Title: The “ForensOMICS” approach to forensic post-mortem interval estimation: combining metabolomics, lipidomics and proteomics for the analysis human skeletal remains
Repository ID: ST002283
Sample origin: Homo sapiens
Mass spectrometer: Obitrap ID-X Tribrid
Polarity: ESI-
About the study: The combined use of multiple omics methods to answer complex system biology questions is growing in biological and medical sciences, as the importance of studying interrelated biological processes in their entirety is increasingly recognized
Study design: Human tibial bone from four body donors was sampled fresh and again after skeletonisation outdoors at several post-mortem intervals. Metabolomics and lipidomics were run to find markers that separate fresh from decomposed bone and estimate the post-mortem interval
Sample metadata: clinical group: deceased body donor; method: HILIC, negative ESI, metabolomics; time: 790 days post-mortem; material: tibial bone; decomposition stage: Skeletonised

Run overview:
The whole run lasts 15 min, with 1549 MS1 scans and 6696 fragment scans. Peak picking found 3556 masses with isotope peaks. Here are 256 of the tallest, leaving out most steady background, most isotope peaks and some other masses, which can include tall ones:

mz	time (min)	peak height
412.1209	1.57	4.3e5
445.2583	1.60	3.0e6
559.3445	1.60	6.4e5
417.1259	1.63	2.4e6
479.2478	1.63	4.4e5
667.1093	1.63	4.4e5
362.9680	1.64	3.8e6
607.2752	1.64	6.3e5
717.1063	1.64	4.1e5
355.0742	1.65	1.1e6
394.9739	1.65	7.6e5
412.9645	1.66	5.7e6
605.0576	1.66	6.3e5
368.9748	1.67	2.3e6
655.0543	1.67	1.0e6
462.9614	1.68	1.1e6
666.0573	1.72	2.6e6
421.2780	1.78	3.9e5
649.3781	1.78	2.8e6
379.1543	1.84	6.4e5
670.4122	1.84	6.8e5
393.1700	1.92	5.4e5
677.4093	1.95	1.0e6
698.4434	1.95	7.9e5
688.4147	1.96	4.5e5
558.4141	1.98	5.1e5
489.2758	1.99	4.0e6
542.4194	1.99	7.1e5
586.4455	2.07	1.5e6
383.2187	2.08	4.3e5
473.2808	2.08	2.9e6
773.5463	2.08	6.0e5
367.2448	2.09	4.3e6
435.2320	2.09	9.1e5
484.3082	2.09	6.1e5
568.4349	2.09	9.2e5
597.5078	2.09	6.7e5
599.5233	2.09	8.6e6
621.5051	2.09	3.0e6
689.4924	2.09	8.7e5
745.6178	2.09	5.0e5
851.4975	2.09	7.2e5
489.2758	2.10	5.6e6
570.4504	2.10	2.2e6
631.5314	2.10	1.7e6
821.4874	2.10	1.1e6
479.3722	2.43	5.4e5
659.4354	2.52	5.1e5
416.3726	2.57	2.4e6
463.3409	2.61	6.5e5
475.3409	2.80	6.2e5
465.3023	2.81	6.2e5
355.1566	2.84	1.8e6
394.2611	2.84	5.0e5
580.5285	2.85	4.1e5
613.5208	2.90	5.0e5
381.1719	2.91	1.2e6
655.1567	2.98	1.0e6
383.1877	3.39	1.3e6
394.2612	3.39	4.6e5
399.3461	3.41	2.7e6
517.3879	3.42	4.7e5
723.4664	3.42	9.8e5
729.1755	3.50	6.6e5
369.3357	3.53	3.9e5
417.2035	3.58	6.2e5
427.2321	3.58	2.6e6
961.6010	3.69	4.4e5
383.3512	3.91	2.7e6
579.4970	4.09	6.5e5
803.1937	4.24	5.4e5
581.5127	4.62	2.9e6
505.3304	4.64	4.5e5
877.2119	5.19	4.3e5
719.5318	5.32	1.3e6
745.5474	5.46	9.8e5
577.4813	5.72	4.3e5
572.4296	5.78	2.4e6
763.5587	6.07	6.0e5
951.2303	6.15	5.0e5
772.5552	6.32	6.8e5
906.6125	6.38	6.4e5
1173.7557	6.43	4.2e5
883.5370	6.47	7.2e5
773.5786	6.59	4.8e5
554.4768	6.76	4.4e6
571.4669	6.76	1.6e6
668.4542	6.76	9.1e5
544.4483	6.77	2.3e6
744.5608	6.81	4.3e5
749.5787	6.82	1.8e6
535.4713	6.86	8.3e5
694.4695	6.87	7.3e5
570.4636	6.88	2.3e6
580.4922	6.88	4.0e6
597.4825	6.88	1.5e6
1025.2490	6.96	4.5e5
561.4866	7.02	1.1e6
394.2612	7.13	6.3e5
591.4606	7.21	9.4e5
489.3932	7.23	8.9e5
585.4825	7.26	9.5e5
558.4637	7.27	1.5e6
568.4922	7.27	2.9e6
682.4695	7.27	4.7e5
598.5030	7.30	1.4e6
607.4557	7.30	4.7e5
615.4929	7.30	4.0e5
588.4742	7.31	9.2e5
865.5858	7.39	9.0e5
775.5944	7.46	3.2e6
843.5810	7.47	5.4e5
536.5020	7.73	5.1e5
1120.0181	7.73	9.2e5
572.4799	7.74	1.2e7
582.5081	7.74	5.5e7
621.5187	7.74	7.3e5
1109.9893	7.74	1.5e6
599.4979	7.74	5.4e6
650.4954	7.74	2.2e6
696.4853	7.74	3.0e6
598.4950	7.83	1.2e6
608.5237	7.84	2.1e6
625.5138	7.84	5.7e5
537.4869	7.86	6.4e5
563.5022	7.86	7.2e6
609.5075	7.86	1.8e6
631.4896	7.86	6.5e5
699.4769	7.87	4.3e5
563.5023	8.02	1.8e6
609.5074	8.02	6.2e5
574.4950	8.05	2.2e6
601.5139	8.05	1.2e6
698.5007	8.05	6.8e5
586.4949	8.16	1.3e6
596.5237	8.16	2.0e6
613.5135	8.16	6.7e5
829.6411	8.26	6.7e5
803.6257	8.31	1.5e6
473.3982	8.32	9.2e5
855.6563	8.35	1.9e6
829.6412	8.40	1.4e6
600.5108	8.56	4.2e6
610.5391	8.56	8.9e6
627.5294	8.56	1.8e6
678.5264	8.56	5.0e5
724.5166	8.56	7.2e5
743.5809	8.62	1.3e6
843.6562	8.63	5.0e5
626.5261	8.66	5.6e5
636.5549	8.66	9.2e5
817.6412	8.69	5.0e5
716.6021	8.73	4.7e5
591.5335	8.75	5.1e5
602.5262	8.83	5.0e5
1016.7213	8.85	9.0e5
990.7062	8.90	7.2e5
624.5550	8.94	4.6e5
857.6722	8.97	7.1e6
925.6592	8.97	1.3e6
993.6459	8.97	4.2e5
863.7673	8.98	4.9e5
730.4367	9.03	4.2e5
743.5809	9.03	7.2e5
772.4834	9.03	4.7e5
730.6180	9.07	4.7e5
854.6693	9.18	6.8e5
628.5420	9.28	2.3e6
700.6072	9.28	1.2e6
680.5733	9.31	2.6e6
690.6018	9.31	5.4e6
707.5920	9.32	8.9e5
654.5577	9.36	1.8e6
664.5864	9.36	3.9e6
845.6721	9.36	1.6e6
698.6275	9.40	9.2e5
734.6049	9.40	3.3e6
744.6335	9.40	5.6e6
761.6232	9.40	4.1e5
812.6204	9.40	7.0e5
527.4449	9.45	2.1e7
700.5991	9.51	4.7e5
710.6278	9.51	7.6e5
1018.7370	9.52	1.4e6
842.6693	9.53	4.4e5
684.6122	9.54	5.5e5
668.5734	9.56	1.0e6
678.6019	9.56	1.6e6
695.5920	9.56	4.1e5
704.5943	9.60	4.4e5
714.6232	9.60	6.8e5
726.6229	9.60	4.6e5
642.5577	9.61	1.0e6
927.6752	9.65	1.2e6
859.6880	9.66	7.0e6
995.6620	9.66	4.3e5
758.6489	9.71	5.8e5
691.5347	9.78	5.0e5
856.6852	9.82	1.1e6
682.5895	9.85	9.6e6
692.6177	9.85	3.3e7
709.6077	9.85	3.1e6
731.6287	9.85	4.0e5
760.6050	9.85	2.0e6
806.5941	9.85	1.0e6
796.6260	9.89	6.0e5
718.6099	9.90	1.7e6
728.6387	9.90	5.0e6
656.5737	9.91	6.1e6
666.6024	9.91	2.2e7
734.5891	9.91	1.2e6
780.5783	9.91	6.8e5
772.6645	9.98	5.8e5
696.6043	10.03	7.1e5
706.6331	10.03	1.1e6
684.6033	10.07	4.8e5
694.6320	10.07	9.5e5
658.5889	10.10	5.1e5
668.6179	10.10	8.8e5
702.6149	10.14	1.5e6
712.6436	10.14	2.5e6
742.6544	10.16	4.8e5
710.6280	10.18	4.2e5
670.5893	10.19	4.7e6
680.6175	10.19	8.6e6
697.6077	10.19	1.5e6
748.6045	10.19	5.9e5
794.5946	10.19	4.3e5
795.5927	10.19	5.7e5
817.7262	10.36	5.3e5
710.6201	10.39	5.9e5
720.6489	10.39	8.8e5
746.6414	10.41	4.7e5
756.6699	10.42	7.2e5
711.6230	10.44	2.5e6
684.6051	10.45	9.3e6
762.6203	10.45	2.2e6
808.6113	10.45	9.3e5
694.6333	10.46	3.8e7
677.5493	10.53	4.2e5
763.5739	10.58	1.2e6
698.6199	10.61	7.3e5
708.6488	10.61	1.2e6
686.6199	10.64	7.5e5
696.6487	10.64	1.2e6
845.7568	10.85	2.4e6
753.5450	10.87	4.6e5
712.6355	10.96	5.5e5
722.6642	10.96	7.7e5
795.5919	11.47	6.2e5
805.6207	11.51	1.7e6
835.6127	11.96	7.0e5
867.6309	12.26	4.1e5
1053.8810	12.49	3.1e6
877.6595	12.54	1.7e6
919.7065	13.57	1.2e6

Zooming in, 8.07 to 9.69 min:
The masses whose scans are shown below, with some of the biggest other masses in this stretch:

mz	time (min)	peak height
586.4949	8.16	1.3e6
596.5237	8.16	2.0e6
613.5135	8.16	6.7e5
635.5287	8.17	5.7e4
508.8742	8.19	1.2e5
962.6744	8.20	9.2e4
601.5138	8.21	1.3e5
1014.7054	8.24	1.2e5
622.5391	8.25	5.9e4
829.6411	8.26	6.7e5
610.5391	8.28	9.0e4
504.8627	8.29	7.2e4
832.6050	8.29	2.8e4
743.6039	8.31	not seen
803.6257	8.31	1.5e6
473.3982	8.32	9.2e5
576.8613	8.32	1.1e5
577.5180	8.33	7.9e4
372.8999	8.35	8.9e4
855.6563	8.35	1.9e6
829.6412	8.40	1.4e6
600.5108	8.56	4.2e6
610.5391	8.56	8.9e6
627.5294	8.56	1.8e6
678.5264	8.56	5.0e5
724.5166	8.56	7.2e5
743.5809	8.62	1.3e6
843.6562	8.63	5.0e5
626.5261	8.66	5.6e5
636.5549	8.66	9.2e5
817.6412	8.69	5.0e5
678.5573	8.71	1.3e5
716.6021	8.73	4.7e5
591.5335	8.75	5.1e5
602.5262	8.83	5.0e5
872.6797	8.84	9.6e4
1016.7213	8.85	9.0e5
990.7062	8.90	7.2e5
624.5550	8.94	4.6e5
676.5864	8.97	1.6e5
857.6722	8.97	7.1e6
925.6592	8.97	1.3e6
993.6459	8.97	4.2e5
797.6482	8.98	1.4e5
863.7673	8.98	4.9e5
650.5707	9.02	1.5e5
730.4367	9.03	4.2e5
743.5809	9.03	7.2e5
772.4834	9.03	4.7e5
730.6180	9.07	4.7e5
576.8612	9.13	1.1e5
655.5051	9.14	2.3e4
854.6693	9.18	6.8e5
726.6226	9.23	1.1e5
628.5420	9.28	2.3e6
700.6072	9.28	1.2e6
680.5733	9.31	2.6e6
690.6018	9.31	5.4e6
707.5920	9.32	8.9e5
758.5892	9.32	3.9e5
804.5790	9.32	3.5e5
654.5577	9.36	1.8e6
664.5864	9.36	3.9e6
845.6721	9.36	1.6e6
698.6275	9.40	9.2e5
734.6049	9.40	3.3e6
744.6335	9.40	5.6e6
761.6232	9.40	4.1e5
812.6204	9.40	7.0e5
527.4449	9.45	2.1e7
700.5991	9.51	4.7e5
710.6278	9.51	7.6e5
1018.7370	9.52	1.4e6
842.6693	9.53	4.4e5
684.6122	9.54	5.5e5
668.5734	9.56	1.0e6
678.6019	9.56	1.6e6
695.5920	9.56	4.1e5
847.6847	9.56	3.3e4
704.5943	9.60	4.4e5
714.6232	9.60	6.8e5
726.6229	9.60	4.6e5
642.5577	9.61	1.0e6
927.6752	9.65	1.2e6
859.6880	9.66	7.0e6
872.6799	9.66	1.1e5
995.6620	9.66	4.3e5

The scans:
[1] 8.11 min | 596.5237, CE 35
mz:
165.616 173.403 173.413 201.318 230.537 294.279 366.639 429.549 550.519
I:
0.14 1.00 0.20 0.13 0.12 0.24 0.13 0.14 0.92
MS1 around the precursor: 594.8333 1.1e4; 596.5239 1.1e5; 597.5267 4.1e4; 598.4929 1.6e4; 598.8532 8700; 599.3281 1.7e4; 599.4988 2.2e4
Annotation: Ion formula C36H70NO5-; adduct and structure open. Much of the strong signal is not assigned to this ion.

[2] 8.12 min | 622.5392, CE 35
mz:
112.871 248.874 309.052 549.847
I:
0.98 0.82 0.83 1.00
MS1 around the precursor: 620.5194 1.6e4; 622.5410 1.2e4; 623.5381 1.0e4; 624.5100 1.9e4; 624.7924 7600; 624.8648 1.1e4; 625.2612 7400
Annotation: Reads as inorganic or metal-containing ion.

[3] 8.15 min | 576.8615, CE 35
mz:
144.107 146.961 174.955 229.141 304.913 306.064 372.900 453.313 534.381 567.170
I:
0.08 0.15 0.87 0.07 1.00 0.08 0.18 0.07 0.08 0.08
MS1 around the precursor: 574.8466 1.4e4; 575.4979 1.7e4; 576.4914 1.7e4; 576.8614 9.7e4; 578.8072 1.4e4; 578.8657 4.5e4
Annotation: Reads as inorganic or metal-containing ion.

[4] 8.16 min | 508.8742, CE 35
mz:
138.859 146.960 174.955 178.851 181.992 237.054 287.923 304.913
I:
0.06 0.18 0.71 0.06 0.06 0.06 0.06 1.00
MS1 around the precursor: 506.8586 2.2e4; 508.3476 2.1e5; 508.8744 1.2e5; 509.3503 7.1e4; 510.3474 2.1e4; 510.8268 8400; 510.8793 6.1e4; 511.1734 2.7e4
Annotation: Reads as inorganic or metal-containing ion. The spectrum may be mixed.

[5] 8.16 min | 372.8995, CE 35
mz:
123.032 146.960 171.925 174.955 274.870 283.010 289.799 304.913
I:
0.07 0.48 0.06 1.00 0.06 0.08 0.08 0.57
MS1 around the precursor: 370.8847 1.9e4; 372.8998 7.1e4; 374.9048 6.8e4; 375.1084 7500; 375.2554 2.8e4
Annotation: Reads as inorganic or metal-containing ion.

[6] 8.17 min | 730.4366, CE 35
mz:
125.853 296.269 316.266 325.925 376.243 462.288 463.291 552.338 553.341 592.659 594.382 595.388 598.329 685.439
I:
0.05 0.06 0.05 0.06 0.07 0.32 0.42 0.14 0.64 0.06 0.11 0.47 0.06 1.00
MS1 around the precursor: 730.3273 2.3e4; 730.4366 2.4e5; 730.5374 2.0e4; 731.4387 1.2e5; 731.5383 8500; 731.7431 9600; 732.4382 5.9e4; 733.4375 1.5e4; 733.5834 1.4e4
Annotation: Formula candidates: C37H64NO13- 0.21.

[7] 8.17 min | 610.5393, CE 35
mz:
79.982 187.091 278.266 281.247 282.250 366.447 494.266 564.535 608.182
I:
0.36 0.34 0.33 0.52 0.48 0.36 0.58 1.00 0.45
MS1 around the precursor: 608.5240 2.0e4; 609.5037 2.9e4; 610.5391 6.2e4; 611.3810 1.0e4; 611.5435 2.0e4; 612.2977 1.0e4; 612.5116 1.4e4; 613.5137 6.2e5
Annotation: Ion formula C37H72NO5-; adduct and structure open. Much of the strong signal is not assigned to this ion.

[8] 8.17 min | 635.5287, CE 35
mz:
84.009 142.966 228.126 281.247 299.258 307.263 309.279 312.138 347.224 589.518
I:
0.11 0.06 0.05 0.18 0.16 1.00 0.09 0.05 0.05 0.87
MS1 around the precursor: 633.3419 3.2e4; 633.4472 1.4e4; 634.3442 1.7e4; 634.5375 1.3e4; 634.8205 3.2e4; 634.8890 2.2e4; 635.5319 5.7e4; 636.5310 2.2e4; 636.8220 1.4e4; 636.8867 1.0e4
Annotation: Tentative composition C39H71O6-. Another ion of the same compound would help confirm this.
Peaks:
  281.247 = C18H33O2-
  299.258 = C18H35O3-
  307.263 = C20H35O2-
  309.279 = C20H37O2-
  347.224 = C21H31O4-
  589.518 = C38H69O4-

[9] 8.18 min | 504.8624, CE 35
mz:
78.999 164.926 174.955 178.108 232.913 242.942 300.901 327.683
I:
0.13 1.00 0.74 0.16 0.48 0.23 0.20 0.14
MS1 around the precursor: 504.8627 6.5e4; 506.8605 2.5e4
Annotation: Reads as inorganic or metal-containing ion.

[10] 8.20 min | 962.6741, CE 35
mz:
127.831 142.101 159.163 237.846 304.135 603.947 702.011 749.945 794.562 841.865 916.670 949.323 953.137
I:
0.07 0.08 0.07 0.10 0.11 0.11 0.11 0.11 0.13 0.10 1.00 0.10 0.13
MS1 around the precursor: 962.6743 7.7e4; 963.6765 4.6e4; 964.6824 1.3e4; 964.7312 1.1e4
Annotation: Tentative composition C51H96NO15-. A better scan would help confirm this.
Peaks:
  304.135 = C20H18NO2-
  794.562 = C41H80NO13-
  916.670 = C50H94NO13-

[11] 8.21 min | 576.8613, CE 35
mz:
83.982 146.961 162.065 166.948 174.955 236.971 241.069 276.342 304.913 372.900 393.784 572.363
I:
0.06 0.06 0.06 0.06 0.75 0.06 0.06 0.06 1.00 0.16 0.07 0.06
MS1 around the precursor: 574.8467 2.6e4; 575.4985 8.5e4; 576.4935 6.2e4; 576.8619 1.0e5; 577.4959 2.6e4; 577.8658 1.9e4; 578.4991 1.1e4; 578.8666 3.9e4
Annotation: Reads as inorganic or metal-containing ion.

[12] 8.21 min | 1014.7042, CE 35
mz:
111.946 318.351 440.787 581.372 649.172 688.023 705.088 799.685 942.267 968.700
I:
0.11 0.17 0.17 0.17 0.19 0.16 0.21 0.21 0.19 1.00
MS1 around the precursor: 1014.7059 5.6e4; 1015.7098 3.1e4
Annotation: Tentative composition C59H101NO10P-. A better scan would help confirm this.
Peaks:
  968.700 = C58H99NO8P-

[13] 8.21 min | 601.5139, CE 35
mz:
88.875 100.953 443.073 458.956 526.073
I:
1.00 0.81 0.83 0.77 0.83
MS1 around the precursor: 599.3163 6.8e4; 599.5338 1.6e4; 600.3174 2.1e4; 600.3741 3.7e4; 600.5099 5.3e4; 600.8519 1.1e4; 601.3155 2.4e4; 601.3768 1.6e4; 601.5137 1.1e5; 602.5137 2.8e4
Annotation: Reads as inorganic or metal-containing ion.

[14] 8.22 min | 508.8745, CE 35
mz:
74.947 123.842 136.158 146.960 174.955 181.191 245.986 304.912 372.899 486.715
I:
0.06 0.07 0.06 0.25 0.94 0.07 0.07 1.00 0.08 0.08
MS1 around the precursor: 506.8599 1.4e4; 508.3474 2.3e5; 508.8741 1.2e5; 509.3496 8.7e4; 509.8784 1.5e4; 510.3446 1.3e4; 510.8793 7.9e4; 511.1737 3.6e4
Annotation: Reads as inorganic or metal-containing ion. The spectrum may be mixed.

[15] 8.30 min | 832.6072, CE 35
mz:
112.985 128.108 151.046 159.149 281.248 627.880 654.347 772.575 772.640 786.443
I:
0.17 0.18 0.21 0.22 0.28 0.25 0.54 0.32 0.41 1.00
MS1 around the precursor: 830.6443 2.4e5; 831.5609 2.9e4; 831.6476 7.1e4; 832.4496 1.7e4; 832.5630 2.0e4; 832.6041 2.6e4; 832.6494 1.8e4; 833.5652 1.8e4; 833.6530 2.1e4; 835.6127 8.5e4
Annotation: Ion formula C45H87NO10P-; adduct and structure open. A better scan would help confirm this. Much of the strong signal is not assigned to this ion. The spectrum may be mixed.

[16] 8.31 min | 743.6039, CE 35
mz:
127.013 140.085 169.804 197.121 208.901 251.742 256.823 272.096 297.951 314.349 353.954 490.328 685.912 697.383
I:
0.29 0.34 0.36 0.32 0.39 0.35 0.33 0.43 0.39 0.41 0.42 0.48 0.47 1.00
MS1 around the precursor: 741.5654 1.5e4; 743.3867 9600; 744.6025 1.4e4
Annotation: Ion formula C42H84N2O6P-; adduct and structure open. Another ion of the same compound would help confirm this. Much of the strong signal is not assigned to this ion.

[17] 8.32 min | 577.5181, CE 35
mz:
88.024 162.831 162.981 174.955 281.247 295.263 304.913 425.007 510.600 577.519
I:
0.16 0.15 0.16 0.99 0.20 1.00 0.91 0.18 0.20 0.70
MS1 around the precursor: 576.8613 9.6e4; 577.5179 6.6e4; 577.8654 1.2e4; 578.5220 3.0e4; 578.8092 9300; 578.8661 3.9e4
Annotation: Tentative composition C37H69O4-. Much of the strong signal is not assigned to this ion.

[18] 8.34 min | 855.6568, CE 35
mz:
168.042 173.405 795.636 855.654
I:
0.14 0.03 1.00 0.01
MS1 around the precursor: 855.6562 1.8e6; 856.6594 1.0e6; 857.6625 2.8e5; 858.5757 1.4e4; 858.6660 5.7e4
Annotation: Lipid SM 42:3;O2 (C47H91N2O6P, [M+HCOO]-); chains and positions are not fixed.
Peaks:
  168.042 = C4H11NO4P-
  795.636 = C46H88N2O6P-
  855.654 = precursor

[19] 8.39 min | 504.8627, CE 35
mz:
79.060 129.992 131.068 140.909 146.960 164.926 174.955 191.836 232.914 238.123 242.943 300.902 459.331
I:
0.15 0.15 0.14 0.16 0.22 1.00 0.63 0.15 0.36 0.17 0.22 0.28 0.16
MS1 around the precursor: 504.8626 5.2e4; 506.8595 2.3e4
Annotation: Reads as inorganic or metal-containing ion.

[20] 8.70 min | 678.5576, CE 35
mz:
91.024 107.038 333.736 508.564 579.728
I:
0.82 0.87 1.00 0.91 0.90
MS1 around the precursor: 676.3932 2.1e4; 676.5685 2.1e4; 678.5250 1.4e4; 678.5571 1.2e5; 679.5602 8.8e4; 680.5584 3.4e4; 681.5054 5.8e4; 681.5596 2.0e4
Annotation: Reads as inorganic or metal-containing ion.

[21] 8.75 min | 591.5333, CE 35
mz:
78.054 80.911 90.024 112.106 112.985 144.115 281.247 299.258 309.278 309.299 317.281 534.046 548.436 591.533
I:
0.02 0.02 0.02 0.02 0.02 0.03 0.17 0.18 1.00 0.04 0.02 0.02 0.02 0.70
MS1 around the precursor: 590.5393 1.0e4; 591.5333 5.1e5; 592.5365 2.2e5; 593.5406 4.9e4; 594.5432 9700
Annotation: C38H71O4-; most likely C38H72O4 as [M-H]-. No structure assigned.
Ranked candidates for C38H72O4 [M-H]-:
  12-[(Z)-icos-11-enoyl]oxyoctadecanoic acid, CCCCCCCCC=CCCCCCCCCCC(=O)OC(CCCCCC)CCCCCCCCCCC(=O)O, p=4%
  9-[(Z)-icos-11-enoyl]oxyoctadecanoic acid, CCCCCCCCC=CCCCCCCCCCC(=O)OC(CCCCCCCCC)CCCCCCCC(=O)O, p=3%
  11-[(Z)-icos-11-enoyl]oxyoctadecanoic acid, CCCCCCCCC=CCCCCCCCCCC(=O)OC(CCCCCCC)CCCCCCCCCC(=O)O, p=3%
  other, p=90%
Peaks:
  281.247 = C18H33O2-
  299.258 = C18H35O3-
  309.278 = C20H37O2-
  591.533 = precursor

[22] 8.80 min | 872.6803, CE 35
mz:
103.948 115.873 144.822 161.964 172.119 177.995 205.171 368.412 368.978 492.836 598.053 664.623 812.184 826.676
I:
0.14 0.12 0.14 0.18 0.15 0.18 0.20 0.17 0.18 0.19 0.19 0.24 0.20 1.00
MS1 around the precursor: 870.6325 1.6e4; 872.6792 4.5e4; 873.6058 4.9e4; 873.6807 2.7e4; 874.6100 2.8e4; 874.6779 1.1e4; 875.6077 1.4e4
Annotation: Tentative composition C49H94NO11-. Much of the strong signal is not assigned to this ion.

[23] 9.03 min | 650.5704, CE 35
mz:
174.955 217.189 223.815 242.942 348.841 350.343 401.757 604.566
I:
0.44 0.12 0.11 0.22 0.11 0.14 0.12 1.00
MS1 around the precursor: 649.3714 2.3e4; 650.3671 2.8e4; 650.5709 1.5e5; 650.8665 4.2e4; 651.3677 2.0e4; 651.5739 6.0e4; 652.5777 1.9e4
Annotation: Tentative composition C40H76NO5-.
Peaks:
  350.343 = C23H44NO-
  604.566 = C39H74NO3-

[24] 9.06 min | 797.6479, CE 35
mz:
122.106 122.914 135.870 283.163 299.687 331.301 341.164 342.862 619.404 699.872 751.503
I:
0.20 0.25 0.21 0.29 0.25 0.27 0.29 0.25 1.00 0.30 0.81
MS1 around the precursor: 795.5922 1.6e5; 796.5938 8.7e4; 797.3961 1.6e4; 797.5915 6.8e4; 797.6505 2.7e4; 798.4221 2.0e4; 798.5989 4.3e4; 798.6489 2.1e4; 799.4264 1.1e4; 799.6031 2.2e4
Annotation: Ion formula C46H90N2O6P-; adduct and structure open. Another ion of the same compound would help confirm this. Much of the strong signal is not assigned to this ion. The spectrum may be mixed.

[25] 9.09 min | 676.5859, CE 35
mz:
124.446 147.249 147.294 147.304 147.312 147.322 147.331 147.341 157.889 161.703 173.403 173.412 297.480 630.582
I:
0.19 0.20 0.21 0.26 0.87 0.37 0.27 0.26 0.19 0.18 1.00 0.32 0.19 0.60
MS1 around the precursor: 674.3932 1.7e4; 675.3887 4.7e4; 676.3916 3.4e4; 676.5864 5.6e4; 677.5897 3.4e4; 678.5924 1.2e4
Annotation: Tentative composition C42H78NO5-. A better scan would help confirm this. Much of the strong signal is not assigned to this ion.

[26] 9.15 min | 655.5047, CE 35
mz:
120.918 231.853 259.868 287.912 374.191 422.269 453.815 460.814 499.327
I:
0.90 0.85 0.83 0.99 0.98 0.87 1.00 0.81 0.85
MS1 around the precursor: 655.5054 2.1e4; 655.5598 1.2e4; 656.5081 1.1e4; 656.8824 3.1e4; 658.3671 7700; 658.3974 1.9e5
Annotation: Reads as inorganic or metal-containing ion.

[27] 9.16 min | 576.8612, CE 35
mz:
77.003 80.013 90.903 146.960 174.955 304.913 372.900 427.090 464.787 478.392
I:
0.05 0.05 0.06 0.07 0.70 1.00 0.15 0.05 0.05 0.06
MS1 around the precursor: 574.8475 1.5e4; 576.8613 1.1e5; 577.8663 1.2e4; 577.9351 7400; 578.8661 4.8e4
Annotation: Reads as inorganic or metal-containing ion.

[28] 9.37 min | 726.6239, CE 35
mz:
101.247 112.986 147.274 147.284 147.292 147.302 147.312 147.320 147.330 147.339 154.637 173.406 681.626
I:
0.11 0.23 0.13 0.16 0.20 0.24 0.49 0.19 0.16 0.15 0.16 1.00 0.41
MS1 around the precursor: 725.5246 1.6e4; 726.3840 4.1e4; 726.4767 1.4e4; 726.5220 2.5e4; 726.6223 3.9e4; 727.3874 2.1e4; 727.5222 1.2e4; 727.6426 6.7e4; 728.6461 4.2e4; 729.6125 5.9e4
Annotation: Tentative composition C43H84NO7-. A better scan would help confirm this. Much of the strong signal is not assigned to this ion. The spectrum may be mixed.

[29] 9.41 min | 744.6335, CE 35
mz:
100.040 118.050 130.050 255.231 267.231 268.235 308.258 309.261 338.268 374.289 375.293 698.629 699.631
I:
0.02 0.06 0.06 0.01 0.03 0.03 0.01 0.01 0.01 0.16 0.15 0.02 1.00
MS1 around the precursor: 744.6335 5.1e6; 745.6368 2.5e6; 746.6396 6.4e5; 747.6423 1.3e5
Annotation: Tentative composition C43H86NO8-. Another ion of the same compound would help confirm this.
Peaks:
  118.050 = C4H8NO3-
  130.050 = C5H8NO3-
  374.289 = C20H40NO5-

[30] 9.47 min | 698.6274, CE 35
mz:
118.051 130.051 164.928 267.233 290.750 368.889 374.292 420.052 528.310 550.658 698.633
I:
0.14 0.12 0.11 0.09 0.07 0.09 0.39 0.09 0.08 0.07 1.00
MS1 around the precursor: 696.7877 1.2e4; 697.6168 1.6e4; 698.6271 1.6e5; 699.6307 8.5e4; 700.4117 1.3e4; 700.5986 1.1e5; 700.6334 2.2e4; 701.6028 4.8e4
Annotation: Comes out with scan 29, and together they fit one molecule, C42H85NO6, as [M+HCOO]- there and [M-H]- here. Likely the lipid Cer 42:0;O5 (C42H85NO6, [M-H]-). Another ion of the same compound would help confirm this.
Peaks:
  118.051 = C4H8NO3-
  130.051 = C5H8NO3-
  267.233 = C17H31O2-
  374.292 = C20H40NO5-
  698.633 = precursor

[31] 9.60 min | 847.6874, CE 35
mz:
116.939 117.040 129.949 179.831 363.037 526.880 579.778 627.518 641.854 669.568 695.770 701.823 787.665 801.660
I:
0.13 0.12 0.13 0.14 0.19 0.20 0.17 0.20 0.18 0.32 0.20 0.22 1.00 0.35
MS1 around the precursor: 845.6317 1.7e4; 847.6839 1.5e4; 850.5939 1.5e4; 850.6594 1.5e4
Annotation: Tentative composition C47H96N2O8P-.

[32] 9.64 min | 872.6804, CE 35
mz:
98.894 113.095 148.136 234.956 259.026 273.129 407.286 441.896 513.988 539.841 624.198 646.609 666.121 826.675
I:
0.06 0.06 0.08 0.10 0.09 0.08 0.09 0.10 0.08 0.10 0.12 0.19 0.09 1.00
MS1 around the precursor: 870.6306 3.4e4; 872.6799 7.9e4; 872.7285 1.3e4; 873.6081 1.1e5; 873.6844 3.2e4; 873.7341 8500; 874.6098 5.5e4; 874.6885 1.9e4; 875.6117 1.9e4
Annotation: Tentative composition C49H94NO11-.
Peaks:
  113.095 = C7H13O-
  273.129 = C20H17O-
  646.609 = C42H80NO3-
  826.675 = C48H92NO9-

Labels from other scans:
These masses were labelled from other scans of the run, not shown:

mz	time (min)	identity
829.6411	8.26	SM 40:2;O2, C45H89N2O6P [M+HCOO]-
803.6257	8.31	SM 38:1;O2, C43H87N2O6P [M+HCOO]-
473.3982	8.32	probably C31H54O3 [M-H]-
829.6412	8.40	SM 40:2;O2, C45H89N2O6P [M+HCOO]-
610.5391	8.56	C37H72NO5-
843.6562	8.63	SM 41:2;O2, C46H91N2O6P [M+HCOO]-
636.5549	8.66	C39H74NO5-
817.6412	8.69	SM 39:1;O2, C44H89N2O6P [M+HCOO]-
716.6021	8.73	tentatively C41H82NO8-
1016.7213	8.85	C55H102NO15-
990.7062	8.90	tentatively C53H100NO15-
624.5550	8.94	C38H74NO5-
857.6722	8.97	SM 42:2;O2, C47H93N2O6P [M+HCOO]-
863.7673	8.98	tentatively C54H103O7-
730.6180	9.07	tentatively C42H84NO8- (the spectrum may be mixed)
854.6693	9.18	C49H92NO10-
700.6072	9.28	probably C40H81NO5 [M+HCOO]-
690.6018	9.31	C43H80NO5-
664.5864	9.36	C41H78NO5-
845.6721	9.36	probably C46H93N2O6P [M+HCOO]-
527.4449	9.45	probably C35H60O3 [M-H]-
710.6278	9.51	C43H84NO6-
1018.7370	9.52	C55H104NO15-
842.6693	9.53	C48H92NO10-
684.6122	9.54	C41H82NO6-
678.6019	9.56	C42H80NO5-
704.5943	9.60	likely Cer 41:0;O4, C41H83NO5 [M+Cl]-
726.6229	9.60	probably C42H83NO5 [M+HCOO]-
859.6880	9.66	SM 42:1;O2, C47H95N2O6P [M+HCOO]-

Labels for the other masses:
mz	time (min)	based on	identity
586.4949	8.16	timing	probably [M+Cl]- of the molecule that gives 596.5237 (C35H69NO3)
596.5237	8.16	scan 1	probably C36H70NO5- (the spectrum may be mixed), which with 586.4949 and 613.5135 fits [M+HCOO]- of C35H69NO3
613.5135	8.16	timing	probably [M+NO3]- of the molecule that gives 596.5237 (C35H69NO3)
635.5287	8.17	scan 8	tentatively C39H71O6-
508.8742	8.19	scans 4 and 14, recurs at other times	probably an inorganic or metal-containing ion (perhaps background, or a peak's tail)
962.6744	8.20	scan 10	tentatively C51H96NO15-
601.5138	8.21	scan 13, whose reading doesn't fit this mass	unknown
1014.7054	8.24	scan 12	tentatively C59H101NO10P-
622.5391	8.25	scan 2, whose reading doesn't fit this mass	unknown
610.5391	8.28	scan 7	probably C37H72NO5- (the spectrum may be mixed)
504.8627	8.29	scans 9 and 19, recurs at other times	probably an inorganic or metal-containing ion (perhaps background, or a peak's tail)
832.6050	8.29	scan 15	probably C45H87NO10P- (the spectrum may be mixed)
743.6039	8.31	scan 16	probably C42H84N2O6P- (the spectrum may be mixed) (not in the survey scan, so doubtful)
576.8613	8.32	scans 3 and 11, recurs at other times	probably an inorganic or metal-containing ion (perhaps background, or a peak's tail)
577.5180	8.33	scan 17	tentatively C37H69O4- (the spectrum may be mixed)
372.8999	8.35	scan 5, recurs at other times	probably an inorganic or metal-containing ion (perhaps background, or a peak's tail)
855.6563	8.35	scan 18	SM 42:3;O2, C47H91N2O6P [M+HCOO]-
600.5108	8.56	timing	probably [M+Cl]- of the molecule that gives 610.5391 (C36H71NO3)
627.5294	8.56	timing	probably [M+NO3]- of the molecule that gives 610.5391 (C36H71NO3)
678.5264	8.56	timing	probably [M+HCOO+HCOONa]- of the molecule that gives 610.5391 (C36H71NO3)
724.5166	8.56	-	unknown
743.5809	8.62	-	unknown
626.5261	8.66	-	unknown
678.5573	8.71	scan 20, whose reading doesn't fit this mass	unknown
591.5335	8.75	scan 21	probably C38H72O4 [M-H]-
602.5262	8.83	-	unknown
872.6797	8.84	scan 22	tentatively C49H94NO11- (the spectrum may be mixed)
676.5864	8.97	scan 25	tentatively C42H78NO5- (the spectrum may be mixed)
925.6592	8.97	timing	probably [M+HCOO+HCOONa]- of the molecule that gives 857.6722 (SM 42:2;O2)
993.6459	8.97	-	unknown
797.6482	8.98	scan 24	probably C46H90N2O6P- (the spectrum may be mixed)
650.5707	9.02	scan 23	tentatively C40H76NO5-
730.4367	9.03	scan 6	unknown
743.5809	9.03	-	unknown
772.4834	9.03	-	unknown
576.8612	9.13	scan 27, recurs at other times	probably an inorganic or metal-containing ion (perhaps background, or a peak's tail)
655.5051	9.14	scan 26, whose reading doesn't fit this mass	unknown
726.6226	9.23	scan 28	tentatively C43H84NO7- (the spectrum may be mixed)
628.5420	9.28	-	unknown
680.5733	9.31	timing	probably [M+Cl]- of the molecule that gives 690.6018 (C42H79NO3)
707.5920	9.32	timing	probably [M+NO3]- of the molecule that gives 690.6018 (C42H79NO3)
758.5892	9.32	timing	probably [M+HCOO+HCOONa]- of the molecule that gives 690.6018 (C42H79NO3)
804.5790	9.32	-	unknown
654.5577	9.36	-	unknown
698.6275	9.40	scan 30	likely Cer 42:0;O5, C42H85NO6 [M-H]-
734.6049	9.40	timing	probably [M+Cl]- of the molecule that gives 698.6275 (likely Cer 42:0;O5)
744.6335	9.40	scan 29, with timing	probably [M+HCOO]- of the molecule that gives 698.6275 (likely Cer 42:0;O5)
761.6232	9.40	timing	probably [M+NO3]- of the molecule that gives 698.6275 (likely Cer 42:0;O5)
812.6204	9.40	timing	probably [M+CF3COO]- of the molecule that gives 698.6275 (likely Cer 42:0;O5)
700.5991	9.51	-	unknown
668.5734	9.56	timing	probably [M+Cl]- of the molecule that gives 678.6019 (C41H79NO3)
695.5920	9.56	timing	probably [M+NO3]- of the molecule that gives 678.6019 (C41H79NO3)
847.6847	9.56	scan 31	tentatively C47H96N2O8P-
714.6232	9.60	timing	probably [M+HCOO]- of the molecule that gives 704.5943 (likely Cer 41:0;O4)
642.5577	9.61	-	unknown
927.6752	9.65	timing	probably [M+HCOO+HCOONa]- of the molecule that gives 859.6880 (SM 42:1;O2)
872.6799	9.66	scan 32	tentatively C49H94NO11-
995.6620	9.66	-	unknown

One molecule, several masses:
- At 8.16 min, 3 masses probably come from one molecule, C35H69NO3: 596.5237 [M+HCOO]-, 586.4949 [M+Cl]- and 613.5135 [M+NO3]-.
- At 8.56 min, 4 masses probably come from one molecule, C36H71NO3: 610.5391 [M+HCOO]-, 600.5108 [M+Cl]-, 627.5294 [M+NO3]- and 678.5264 [M+HCOO+HCOONa]-.
- At 8.97 min, 2 masses probably come from one molecule, SM 42:2;O2 (C47H93N2O6P): 857.6722 [M+HCOO]- and 925.6592 [M+HCOO+HCOONa]-.
- At 9.31 min, 4 masses probably come from one molecule, C42H79NO3: 690.6018 [M+HCOO]-, 680.5733 [M+Cl]-, 707.5920 [M+NO3]- and 758.5892 [M+HCOO+HCOONa]-.
- At 9.40 min, 5 masses probably come from one molecule, likely Cer 42:0;O5 (C42H85NO6): 698.6275 [M-H]-, 744.6335 [M+HCOO]-, 734.6049 [M+Cl]-, 761.6232 [M+NO3]- and 812.6204 [M+CF3COO]-.
- At 9.56 min, 3 masses probably come from one molecule, C41H79NO3: 678.6019 [M+HCOO]-, 668.5734 [M+Cl]- and 695.5920 [M+NO3]-.
- At 9.60 min, 2 masses probably come from one molecule, likely Cer 41:0;O4 (C41H83NO5): 704.5943 [M+Cl]- and 714.6232 [M+HCOO]-.
- At 9.66 min, 2 masses probably come from one molecule, SM 42:1;O2 (C47H95N2O6P): 859.6880 [M+HCOO]- and 927.6752 [M+HCOO+HCOONa]-.